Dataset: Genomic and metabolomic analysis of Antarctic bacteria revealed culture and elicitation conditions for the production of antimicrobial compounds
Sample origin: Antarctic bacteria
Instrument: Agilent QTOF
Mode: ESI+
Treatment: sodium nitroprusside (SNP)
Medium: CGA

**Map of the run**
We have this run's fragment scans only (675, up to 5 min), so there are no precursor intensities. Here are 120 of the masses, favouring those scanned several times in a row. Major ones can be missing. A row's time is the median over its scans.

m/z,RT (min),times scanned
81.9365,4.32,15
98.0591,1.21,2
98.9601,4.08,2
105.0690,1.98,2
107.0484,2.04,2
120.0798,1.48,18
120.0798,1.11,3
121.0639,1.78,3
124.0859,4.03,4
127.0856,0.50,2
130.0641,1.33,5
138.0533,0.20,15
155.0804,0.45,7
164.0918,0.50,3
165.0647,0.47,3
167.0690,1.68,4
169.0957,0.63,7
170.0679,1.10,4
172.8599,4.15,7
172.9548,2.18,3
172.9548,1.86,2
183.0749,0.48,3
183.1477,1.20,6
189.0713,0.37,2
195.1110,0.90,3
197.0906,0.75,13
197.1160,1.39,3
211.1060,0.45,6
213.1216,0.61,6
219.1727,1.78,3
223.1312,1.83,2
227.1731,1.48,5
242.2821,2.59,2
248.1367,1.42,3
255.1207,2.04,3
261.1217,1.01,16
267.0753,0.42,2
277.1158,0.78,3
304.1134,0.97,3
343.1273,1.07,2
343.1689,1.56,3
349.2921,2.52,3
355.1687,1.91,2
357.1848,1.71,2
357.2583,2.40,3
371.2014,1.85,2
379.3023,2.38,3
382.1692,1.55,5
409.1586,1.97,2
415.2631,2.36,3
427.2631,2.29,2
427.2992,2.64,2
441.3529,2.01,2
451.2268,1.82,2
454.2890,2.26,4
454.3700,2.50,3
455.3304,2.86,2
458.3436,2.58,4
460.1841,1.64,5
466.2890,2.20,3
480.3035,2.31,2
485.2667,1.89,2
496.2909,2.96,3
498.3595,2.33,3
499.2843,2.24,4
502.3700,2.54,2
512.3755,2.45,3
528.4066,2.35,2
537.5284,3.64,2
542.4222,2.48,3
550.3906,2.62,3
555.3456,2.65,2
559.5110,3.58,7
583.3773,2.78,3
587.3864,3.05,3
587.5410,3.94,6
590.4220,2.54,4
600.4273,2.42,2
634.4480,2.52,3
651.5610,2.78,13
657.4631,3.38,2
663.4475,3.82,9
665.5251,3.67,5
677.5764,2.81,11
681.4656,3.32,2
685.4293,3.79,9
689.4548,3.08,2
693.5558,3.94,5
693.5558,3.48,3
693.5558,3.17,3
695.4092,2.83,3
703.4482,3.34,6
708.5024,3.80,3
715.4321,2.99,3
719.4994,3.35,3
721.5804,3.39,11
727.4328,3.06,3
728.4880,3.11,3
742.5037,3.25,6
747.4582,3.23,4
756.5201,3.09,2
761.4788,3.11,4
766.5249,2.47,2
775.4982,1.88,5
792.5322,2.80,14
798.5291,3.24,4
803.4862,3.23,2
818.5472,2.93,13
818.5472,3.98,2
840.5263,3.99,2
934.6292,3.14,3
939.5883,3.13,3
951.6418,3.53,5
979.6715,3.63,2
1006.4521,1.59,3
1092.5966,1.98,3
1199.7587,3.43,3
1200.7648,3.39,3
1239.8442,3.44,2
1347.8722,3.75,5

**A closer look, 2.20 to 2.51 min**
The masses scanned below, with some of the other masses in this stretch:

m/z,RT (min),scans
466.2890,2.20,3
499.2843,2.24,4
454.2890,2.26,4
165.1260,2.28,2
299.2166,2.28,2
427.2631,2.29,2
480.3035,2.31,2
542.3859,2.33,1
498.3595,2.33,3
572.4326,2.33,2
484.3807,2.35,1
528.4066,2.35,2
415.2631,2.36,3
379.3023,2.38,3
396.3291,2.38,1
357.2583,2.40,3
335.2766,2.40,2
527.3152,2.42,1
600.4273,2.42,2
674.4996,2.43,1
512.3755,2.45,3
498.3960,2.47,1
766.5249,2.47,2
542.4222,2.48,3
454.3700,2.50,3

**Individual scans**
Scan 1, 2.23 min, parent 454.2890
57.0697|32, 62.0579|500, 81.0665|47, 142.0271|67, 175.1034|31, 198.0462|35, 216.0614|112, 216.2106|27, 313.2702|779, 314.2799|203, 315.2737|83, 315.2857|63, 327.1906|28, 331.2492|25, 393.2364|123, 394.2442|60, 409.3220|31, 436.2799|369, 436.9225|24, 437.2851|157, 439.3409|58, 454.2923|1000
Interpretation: Level 3: LPE 16:0 | C21H44NO7P | [M+H]+.
Assigned peaks:
57.0697 C4H9+
216.0614 C5H15NO6P+
313.2702 C19H37O3+
393.2364 C19H38O6P+
436.2799 C21H43NO6P+
454.2923 precursor

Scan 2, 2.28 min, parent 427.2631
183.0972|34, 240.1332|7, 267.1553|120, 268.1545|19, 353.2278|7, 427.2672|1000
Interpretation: Best ion formula, uncertain: C21H40NaO7+. Confidence 0.82.
Assigned peaks:
183.0972 C8H16NaO3+
267.1553 C13H24NaO4+
427.2672 precursor

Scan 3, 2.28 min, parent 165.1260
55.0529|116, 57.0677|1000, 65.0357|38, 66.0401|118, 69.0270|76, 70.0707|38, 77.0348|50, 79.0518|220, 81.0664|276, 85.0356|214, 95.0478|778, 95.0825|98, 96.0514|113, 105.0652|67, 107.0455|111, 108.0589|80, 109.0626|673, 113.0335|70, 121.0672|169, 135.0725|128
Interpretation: Best ion formula, uncertain: C11H17O+. Much of the strong signal is not assigned to this ion.

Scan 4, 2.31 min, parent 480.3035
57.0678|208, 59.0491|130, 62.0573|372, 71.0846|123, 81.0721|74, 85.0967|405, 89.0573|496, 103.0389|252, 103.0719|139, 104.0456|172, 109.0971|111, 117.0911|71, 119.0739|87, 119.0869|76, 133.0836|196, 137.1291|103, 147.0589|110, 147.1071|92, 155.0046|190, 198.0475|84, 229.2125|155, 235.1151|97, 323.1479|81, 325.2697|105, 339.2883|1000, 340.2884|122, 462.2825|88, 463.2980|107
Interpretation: Best ion formula, uncertain: C23H47NO7P+. Much of the strong signal is not assigned to this ion.

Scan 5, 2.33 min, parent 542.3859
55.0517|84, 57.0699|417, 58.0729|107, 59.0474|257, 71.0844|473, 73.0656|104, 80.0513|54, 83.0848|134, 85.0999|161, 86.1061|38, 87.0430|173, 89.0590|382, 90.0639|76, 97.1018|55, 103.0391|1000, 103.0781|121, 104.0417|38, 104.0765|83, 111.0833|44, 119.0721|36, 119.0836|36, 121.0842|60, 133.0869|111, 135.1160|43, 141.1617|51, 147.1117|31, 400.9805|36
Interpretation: Ion C26H56NO10+, likely [M+NH4]+ of C26H52O10; structure open. Confidence 0.96.
Candidates for C26H52O10 [M+NH4]+, with the chance of each:
CCCCCCCCCCOCCOCCOCCOCCOCCOCCOCCOCC(=O)O: 0.50
CCCCCCOCCOCCOCCOCCOCCOCCOCCOCC(=O)OC(C)(C)C: 0.18
something else: 0.32
Assigned peaks:
57.0699 C4H9+
59.0474 C3H7O+
71.0844 C5H11+
73.0656 C4H9O+
83.0848 C6H11+
85.0999 C6H13+
87.0430 C4H7O2+
89.0590 C4H9O2+
97.1018 C7H13+
103.0391 C4H7O3+
121.0842 C5H13O3+
133.0869 C6H13O3+
135.1160 C10H15+
141.1617 C10H21+

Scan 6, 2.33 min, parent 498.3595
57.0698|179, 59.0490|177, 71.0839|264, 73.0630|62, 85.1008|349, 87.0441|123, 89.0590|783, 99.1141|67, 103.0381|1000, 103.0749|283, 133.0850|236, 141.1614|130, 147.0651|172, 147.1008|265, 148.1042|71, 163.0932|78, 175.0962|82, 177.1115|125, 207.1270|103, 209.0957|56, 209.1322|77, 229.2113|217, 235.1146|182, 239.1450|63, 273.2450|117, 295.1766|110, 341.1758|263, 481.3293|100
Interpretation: Tentatively CCCCCCCCCCOCCOCCOCCOCCOCCOCCOCC(=O)O or a related isomer (C24H48O9, [M+NH4]+). Confidence 0.70.
Assigned peaks:
57.0698 C4H9+
59.0490 C3H7O+
71.0839 C5H11+
73.0630 C4H9O+
85.1008 C6H13+
87.0441 C4H7O2+
89.0590 C4H9O2+
103.0381 C4H7O3+
103.0749 C5H11O2+
133.0850 C6H13O3+
147.0651 C6H11O4+
147.1008 C7H15O3+
175.0962 C8H15O4+
177.1115 C8H17O4+
209.0957 C15H13O+
209.1322 C16H17+
235.1146 C10H19O6+
295.1766 C13H27O7+

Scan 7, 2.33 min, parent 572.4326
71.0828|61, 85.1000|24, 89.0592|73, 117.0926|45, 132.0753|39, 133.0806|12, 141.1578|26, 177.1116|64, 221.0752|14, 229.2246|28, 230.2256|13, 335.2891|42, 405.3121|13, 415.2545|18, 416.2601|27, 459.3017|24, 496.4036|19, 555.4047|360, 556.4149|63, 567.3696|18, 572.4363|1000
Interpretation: Ion C28H62NO10+, likely [M+NH4]+ of C28H58O10; structure open. This scan alone may not settle the call. Confidence 0.78.
Candidates for C28H58O10 [M+NH4]+, with the chance of each:
CCCCCCCCCCOCCOCCOCCOCCOCCOCCOCCOCCOCCO: 0.39
CC(C)CCCCCCCOCCOCCOCCOCCOCCOCCOCCOCCOCCO: 0.03
something else: 0.58
Assigned peaks:
85.1000 C6H13+
89.0592 C4H9O2+
177.1116 C8H17O4+
415.2545 C18H39O10+
555.4047 C28H59O10+
572.4363 precursor

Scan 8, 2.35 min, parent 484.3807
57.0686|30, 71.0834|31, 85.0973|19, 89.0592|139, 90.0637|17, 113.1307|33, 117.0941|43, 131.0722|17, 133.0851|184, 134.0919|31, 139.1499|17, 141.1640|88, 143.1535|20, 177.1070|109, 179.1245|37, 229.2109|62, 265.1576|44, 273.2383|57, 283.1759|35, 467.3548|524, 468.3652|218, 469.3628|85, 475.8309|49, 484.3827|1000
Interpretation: Tentatively CCCCCCCCCCOCCOCCOCCOCCOCCOCCOCCO or a related isomer (C24H50O8, [M+NH4]+). Confidence 0.55.
Assigned peaks:
57.0686 C4H9+
89.0592 C4H9O2+
113.1307 C8H17+
133.0851 C6H13O3+
141.1640 C10H21+
283.1759 C12H27O7+
467.3548 C24H51O8+
484.3827 precursor

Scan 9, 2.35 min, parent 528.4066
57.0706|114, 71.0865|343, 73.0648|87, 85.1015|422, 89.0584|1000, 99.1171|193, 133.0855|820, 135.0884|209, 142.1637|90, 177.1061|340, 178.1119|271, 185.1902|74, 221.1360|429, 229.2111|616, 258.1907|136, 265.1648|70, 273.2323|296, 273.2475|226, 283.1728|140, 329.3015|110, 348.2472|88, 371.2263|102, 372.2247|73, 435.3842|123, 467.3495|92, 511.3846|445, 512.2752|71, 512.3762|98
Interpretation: Tentatively CCCCCCCCCCOCCOCCOCCOCCOCCOCCOCCOCCO or a related isomer (C26H54O9, [M+NH4]+). Confidence 0.68.
Assigned peaks:
57.0706 C4H9+
71.0865 C5H11+
73.0648 C4H9O+
85.1015 C6H13+
89.0584 C4H9O2+
99.1171 C7H15+
133.0855 C6H13O3+
185.1902 C12H25O+
221.1360 C10H21O5+
265.1648 C12H25O6+
283.1728 C12H27O7+
371.2263 C16H35O9+
372.2247 C15H34NO9+
511.3846 C26H55O9+
512.3762 C25H54NO9+

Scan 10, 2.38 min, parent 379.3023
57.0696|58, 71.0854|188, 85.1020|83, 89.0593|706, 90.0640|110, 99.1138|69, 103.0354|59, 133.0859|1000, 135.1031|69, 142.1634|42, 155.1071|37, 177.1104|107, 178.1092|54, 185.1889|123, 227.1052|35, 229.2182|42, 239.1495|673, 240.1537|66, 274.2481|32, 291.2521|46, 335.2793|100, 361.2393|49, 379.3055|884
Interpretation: Ion C20H43O6+, likely [M+H]+ of C20H42O6; structure open. Confidence 0.95.
Assigned peaks:
57.0696 C4H9+
71.0854 C5H11+
85.1020 C6H13+
89.0593 C4H9O2+
133.0859 C6H13O3+
177.1104 C8H17O4+
185.1889 C12H25O+
239.1495 C10H23O6+
291.2521 C16H35O4+
335.2793 C18H39O5+
379.3055 precursor

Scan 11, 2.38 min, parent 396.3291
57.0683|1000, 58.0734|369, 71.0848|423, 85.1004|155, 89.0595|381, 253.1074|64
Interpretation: Comes out with scan 10, and together they fit one molecule, C20H42O6, as [M+H]+ there and [M+NH4]+ here. That would make the ion C20H46NO6+.
Candidates for C20H42O6 [M+NH4]+, with the chance of each:
2-[2-[2-[2-(2-decoxyethoxy)ethoxy]ethoxy]ethoxy]ethanol, CCCCCCCCCCOCCOCCOCCOCCOCCO: 0.17
CCCCCCCCOCCOCCOCCOCCOCCOCC: 0.06
CCCCC(CC)COCCOCCOCCOCCOCCOCC (in silico): 0.04
something else: 0.73
Assigned peaks:
57.0683 C4H9+
71.0848 C5H11+
85.1004 C6H13+
89.0595 C4H9O2+

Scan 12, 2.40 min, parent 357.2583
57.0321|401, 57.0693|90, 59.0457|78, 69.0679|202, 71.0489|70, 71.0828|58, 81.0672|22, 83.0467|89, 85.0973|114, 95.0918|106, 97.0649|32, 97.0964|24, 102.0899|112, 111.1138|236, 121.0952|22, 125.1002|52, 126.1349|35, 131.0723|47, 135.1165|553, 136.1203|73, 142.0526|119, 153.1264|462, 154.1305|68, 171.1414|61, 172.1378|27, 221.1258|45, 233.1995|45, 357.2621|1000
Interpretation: Best ion formula, uncertain: C20H37O5+. This scan alone may not settle the call. Confidence 0.66.
Assigned peaks:
57.0321 C3H5O+
57.0693 C4H9+
71.0489 C4H7O+
97.0649 C6H9O+
135.1165 C10H15+
153.1264 C10H17O+
357.2621 precursor

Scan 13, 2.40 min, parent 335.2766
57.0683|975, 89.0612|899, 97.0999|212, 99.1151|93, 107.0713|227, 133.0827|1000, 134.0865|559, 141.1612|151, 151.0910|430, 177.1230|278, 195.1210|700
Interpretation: Low-mass fragments fit 99.1151 C7H15+, 97.0999 C7H13+, 57.0683 C4H9+.

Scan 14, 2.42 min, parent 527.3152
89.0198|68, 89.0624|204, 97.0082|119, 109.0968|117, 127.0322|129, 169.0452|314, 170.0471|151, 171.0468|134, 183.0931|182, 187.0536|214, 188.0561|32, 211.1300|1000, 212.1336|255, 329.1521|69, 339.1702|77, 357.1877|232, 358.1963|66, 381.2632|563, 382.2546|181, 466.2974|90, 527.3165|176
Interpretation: [M+Na]+ of C26H48O9; probably Rha-C10-C10, CCCCCCCC(CC(=O)O)OC(=O)CC(CCCCCCC)OC1OC(C)C(O)C(O)C1O or a near isomer. This scan alone may not settle the call. Confidence 0.76.
Assigned peaks:
169.0452 C6H10NaO4+
527.3165 precursor

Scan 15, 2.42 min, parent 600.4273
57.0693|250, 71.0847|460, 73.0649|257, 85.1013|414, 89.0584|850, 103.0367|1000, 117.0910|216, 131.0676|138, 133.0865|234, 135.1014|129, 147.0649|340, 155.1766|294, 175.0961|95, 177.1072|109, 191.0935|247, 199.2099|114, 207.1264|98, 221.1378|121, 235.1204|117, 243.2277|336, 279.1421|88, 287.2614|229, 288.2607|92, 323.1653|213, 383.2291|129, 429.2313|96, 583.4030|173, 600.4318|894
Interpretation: The ion is C29H62NO11+. This scan alone may not settle the call. Confidence 0.97.
Assigned peaks:
57.0693 C4H9+
71.0847 C5H11+
73.0649 C4H9O+
85.1013 C6H13+
89.0584 C4H9O2+
117.0910 C6H13O2+
133.0865 C6H13O3+
135.1014 C6H15O3+
147.0649 C6H11O4+
175.0961 C8H15O4+
221.1378 C10H21O5+
279.1421 C12H23O7+
383.2291 C17H35O9+
429.2313 C18H37O11+
583.4030 C29H59O11+
600.4318 precursor

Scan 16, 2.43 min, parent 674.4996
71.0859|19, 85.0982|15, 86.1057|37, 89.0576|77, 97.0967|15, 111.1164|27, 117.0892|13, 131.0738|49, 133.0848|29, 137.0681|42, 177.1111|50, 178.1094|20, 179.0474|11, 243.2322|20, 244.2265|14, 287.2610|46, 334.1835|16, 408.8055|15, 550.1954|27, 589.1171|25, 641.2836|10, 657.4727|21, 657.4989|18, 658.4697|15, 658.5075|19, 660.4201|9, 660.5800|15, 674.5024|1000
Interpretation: The ion is C33H72NO12+. This scan alone may not settle the call. Confidence 0.92.
Assigned peaks:
71.0859 C5H11+
111.1164 C8H15+
117.0892 C6H13O2+
133.0848 C6H13O3+
177.1111 C8H17O4+
179.0474 C13H7O+
243.2322 C15H31O2+
244.2265 C14H30NO2+
334.1835 C15H28NO7+
657.4727 C33H69O12+
658.4697 C32H68NO12+
674.5024 precursor

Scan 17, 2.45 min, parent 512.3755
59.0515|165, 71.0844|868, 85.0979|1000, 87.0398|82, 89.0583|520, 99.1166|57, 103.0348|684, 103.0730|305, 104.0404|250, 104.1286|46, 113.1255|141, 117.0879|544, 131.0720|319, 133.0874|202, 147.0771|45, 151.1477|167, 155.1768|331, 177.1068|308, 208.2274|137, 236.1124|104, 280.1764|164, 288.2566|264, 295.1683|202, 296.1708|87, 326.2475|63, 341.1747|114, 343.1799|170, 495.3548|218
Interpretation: The ion is C25H54NO9+. This scan alone may not settle the call. Much of the strong signal is not assigned to this ion.

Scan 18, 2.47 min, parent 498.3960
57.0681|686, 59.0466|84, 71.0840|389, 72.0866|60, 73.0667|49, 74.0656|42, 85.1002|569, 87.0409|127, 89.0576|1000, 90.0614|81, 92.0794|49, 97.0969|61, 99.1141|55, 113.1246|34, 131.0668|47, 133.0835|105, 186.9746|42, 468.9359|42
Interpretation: Ion C25H56NO8+, likely [M+NH4]+ of C25H52O8; structure open. Confidence 0.89. Likely class: Organooxygen compounds. This scan alone may not settle the call.
Candidates for C25H52O8 [M+NH4]+, with the chance of each:
CCCCCCCCCCCOCCOCCOCCOCCOCCOCCOCCO: 0.42
something else: 0.58
Assigned peaks:
57.0681 C4H9+
71.0840 C5H11+
85.1002 C6H13+

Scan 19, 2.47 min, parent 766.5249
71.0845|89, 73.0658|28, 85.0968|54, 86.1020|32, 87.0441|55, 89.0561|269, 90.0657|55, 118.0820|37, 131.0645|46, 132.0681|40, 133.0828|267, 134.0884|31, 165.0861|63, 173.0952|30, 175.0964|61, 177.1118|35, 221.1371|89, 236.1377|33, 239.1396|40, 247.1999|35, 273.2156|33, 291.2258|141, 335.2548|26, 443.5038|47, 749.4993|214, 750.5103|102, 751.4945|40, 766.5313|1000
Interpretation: The ion is C39H76NO13+. This scan alone may not settle the call.

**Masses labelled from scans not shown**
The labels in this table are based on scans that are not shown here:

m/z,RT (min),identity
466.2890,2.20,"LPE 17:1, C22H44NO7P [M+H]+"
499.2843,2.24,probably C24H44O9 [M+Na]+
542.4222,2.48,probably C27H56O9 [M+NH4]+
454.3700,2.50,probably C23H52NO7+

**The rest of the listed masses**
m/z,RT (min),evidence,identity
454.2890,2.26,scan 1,"LPE 16:0, C21H44NO7P [M+H]+"
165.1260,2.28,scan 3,tentatively C11H17O+ (the spectrum may be mixed)
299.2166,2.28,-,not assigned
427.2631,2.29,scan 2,tentatively C21H40NaO7+
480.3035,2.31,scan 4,tentatively C23H47NO7P+ (the spectrum may be mixed)
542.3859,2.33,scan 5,probably C26H52O10 [M+NH4]+
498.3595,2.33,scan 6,"tentatively CCCCCCCCCCOCCOCCOCCOCCOCCOCCOCC(=O)O or an isomer, C24H48O9 [M+NH4]+, usually a lab contaminant"
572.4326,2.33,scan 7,probably C28H58O10 [M+NH4]+
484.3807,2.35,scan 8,"tentatively CCCCCCCCCCOCCOCCOCCOCCOCCOCCOCCO or an isomer, C24H50O8 [M+NH4]+, usually a lab contaminant"
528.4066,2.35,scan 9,"tentatively CCCCCCCCCCOCCOCCOCCOCCOCCOCCOCCOCCO or an isomer, C26H54O9 [M+NH4]+, usually a lab contaminant"
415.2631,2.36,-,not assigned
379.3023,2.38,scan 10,probably C20H42O6 [M+H]+
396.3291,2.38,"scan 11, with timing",probably [M+NH4]+ of the molecule that gives 379.3023 (C20H42O6)
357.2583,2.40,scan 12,tentatively C20H37O5+
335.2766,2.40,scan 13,not assigned
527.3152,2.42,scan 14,"likely Rha-C10-C10 or an isomer, C26H48O9 [M+Na]+"
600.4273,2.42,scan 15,probably C29H62NO11+
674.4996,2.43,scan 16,probably C33H72NO12+
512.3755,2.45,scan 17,probably C25H54NO9+ (the spectrum may be mixed)
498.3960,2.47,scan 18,probably C25H52O8 [M+NH4]+
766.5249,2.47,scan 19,probably C39H76NO13+

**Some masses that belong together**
- At 2.38 min, 2 masses probably come from one molecule, C20H42O6: 379.3023 [M+H]+ and 396.3291 [M+NH4]+.